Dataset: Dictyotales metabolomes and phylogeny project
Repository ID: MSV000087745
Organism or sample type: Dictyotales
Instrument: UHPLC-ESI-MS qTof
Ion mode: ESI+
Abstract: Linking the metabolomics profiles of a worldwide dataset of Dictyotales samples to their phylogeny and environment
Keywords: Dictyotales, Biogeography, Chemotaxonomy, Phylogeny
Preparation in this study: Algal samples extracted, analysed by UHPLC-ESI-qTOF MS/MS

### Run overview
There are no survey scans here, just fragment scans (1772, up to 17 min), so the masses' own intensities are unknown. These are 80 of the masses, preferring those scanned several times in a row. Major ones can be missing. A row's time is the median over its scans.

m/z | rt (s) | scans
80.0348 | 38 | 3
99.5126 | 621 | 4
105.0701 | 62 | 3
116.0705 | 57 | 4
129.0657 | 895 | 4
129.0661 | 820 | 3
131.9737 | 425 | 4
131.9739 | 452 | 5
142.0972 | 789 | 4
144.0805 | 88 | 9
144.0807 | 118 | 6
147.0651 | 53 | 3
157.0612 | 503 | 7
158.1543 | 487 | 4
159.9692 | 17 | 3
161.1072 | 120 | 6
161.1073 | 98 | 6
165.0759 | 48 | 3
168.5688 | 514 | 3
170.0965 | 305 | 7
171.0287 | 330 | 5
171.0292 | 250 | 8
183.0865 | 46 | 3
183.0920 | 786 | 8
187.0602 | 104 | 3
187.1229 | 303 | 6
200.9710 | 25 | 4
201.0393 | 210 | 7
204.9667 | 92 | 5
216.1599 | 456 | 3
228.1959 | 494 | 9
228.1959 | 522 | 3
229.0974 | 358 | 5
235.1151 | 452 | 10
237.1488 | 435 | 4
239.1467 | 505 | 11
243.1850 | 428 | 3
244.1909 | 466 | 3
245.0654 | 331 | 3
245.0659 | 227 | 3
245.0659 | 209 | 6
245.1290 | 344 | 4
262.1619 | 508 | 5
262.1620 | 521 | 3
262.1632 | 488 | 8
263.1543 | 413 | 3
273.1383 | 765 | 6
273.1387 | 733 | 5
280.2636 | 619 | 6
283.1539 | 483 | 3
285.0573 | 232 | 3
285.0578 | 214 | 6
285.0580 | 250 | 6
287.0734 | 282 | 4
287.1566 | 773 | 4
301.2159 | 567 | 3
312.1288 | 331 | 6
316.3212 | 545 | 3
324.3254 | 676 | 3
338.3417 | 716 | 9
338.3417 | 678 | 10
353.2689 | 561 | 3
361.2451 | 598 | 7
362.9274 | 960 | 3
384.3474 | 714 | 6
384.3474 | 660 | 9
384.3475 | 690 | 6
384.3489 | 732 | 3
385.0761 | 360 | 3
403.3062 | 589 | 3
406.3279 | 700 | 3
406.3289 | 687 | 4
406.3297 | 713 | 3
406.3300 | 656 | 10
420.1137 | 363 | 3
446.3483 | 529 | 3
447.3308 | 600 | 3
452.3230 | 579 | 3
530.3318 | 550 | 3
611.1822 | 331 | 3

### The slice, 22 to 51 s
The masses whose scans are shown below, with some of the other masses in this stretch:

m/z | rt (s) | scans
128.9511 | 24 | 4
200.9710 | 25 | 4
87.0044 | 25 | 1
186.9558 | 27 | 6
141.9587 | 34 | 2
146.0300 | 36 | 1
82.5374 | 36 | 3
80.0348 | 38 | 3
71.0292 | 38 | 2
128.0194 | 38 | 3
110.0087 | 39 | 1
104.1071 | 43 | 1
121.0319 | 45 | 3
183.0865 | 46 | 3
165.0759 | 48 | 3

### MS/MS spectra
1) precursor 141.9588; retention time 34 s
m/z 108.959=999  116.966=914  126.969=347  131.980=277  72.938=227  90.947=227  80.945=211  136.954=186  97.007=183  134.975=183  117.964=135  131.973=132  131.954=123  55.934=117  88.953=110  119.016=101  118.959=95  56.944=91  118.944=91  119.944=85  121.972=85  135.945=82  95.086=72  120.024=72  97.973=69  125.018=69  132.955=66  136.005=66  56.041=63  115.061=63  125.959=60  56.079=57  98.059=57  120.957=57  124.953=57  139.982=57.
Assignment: Likely inorganic or metal-containing ion. Estimated probability 0.80.

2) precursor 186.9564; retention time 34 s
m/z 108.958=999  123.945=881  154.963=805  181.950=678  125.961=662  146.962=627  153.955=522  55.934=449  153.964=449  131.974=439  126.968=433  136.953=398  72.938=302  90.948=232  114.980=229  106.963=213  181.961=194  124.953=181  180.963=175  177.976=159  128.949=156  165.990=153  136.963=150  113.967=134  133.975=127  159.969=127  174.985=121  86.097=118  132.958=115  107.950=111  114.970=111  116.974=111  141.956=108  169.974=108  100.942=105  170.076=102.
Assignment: Likely inorganic or metal-containing ion. Estimated probability 0.80.

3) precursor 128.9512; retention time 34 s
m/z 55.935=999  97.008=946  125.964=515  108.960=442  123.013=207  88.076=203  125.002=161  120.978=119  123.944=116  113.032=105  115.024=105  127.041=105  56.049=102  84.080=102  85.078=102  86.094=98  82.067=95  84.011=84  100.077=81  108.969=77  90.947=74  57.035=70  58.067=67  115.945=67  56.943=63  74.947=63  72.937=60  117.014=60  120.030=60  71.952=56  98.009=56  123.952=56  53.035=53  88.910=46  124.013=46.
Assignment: No confident match or formula.

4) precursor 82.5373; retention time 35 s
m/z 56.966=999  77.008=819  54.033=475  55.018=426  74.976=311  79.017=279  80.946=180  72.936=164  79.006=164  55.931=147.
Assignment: Unassigned.

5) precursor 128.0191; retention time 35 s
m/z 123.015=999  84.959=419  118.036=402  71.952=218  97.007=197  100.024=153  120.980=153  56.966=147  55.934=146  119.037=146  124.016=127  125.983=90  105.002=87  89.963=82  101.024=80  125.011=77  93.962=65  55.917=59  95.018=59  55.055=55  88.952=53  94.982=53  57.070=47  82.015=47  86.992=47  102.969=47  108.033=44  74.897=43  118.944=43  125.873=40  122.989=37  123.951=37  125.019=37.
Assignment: Neutral losses: CO to 100.024.

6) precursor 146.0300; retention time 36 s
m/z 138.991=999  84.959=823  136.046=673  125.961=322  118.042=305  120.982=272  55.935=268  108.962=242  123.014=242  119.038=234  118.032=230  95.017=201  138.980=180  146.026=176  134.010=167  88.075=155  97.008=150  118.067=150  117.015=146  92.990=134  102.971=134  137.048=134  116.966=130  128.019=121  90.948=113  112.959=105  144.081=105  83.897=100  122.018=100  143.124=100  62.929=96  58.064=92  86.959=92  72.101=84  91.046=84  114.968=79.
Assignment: Neutral losses: H2O to 128.019.

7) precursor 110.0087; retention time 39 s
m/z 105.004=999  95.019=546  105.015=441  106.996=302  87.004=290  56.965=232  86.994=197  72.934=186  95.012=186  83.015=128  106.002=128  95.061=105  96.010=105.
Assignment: Likely magnesium adduct ion: MgC3H4NO2+. This scan alone may not settle the call. Estimated probability 0.94.

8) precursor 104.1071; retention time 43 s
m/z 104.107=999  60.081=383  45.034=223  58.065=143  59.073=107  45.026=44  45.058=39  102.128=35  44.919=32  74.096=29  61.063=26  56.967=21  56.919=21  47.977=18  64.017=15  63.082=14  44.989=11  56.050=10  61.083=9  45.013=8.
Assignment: C5H14NO, [M]+: Choline or an isomer (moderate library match). C[N+](C)(C)CCO.
Peaks: 45.034 C2H5O+ (C3H9N lost) | 58.065 C3H8N+ (C2H6O lost) | 60.081 C3H10N+ (C2H4O lost) | 104.107 precursor

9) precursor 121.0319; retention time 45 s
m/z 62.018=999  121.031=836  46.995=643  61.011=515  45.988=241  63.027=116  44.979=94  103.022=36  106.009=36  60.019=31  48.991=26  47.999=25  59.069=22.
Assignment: Composition C4H9O2S+; not identified further. Estimated probability 1.00. Class: Carboxylic acids and derivatives.
Peaks: 44.979 CHS+ (C3H8O2 lost) | 46.995 CH3S+ (C3H6O2 lost) | 61.011 C2H5S+ (C2H4O2 lost) | 63.027 C2H7S+ (C2H2O2 lost) | 121.031 precursor

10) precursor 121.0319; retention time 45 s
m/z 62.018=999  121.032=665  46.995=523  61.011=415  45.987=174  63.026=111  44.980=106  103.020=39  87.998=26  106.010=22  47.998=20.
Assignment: Composition C4H9O2S+; not identified further. Estimated probability 1.00.
Peaks: 44.980 CHS+ (C3H8O2 lost) | 46.995 CH3S+ (C3H6O2 lost) | 61.011 C2H5S+ (C2H4O2 lost) | 63.026 C2H7S+ (C2H2O2 lost) | 121.032 precursor

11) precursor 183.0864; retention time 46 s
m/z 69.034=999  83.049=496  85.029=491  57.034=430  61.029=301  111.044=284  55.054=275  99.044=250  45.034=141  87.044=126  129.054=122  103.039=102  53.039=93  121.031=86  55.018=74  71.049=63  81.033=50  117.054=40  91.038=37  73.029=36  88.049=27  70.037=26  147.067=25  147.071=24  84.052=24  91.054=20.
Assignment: [M+H]+ of C6H14O6. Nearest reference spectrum Mannitol, OCC(O)C(O)C(O)C(O)CO; the fit is partial, so an isomer is as likely. Stereochemistry is not determined.
Peaks: 53.039 C4H5+ | 55.018 C3H3O+ | 55.054 C4H7+ | 57.034 C3H5O+ | 61.029 C2H5O2+ | 69.034 C4H5O+ | 71.049 C4H7O+ | 73.029 C3H5O2+ | 81.033 C5H5O+ | 83.049 C5H7O+ | 85.029 C4H5O2+ | 87.044 C4H7O2+ | 99.044 C5H7O2+ | 103.039 C4H7O3+ | 111.044 C6H7O2+ | 117.054 C5H9O3+ | 129.054 C6H9O3+ (3 H2O lost)

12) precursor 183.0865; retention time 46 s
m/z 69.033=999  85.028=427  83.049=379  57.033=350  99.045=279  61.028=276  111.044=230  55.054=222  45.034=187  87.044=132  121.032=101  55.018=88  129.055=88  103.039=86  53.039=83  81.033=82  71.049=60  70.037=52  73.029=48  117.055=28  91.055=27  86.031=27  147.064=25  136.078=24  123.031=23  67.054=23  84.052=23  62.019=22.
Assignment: Formula C6H14O6, ion [M+H]+. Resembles Mannitol (OCC(O)C(O)C(O)C(O)CO) but not peak for peak; possibly an isomer.
Peaks: 53.039 C4H5+ | 55.018 C3H3O+ | 55.054 C4H7+ | 57.033 C3H5O+ | 61.028 C2H5O2+ | 67.054 C5H7+ | 69.033 C4H5O+ | 71.049 C4H7O+ | 73.029 C3H5O2+ | 81.033 C5H5O+ | 83.049 C5H7O+ | 85.028 C4H5O2+ | 87.044 C4H7O2+ | 99.045 C5H7O2+ | 103.039 C4H7O3+ | 111.044 C6H7O2+ | 117.055 C5H9O3+ | 129.055 C6H9O3+ (3 H2O lost)

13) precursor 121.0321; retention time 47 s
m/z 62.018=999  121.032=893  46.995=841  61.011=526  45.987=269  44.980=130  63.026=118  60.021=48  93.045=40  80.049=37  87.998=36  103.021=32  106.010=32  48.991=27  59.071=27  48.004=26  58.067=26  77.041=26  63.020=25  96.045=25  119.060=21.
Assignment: Tentative composition C4H9O2S+. The call may need more than this one scan. Estimated probability 0.64.
Peaks: 44.980 CHS+ (C3H8O2 lost) | 46.995 CH3S+ (C3H6O2 lost) | 61.011 C2H5S+ (C2H4O2 lost) | 63.026 C2H7S+ (C2H2O2 lost) | 121.032 precursor

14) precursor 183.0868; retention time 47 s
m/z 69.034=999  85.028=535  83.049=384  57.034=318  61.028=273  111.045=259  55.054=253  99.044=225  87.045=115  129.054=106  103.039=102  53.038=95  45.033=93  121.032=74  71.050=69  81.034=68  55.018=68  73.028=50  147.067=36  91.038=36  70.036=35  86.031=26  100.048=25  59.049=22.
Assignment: Tentative: Mannitol (C6H14O6, [M+H]+), OCC(O)C(O)C(O)C(O)CO, or a close isomer.
Peaks: 53.038 C4H5+ | 55.018 C3H3O+ | 55.054 C4H7+ | 57.034 C3H5O+ | 59.049 C3H7O+ | 61.028 C2H5O2+ | 69.034 C4H5O+ | 71.050 C4H7O+ | 73.028 C3H5O2+ | 81.034 C5H5O+ | 83.049 C5H7O+ | 85.028 C4H5O2+ | 87.045 C4H7O2+ | 91.038 C3H7O3+ (C3H8O3 lost) | 99.044 C5H7O2+ | 103.039 C4H7O3+ | 111.045 C6H7O2+ | 129.054 C6H9O3+ (3 H2O lost)

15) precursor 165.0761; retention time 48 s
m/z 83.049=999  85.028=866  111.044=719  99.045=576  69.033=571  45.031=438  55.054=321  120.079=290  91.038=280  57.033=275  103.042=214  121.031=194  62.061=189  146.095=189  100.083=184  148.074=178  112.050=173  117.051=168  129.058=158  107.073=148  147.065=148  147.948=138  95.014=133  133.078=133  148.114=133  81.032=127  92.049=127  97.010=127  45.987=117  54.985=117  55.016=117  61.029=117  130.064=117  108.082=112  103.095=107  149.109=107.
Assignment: Neutral losses: H2O to 147.065, 3 H2O to 111.044. By mass alone: 112.050 C4H6N3O+, 99.045 C5H7O2+, 92.049 C6H6N+, 91.038 C3H7O3+, 61.029 C2H5O2+, 57.033 C3H5O+, 55.054 C4H7+.

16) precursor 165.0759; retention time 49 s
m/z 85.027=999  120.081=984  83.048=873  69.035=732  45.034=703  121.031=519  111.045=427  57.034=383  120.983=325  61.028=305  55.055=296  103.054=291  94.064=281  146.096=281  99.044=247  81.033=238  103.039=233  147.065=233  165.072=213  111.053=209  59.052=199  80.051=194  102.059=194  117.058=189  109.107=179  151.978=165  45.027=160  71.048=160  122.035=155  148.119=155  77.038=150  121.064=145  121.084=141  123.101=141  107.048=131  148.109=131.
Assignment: Neutral losses: H2O to 147.065, 3 H2O to 111.045. By mass alone: 103.039 C4H7O3+, 61.028 C2H5O2+, 57.034 C3H5O+, 55.055 C4H7+, 45.034 C2H5O+.

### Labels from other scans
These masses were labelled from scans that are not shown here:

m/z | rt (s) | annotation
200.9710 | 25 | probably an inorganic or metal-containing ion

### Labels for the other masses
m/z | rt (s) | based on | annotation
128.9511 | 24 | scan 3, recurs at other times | no label (perhaps background, or a peak's tail)
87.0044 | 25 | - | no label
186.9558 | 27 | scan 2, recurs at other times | probably an inorganic or metal-containing ion (perhaps background, or a peak's tail)
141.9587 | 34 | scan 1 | probably an inorganic or metal-containing ion
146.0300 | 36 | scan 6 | no label
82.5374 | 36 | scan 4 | no label
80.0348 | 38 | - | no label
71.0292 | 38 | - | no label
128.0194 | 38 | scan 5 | no label
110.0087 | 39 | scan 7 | probably a magnesium adduct ion
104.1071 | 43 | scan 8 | tentatively Choline or an isomer, C5H14NO [M]+
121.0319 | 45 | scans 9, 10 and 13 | C4H9O2S+
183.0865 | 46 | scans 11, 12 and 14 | tentatively Mannitol or an isomer, C6H14O6 [M+H]+
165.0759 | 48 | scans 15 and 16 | no label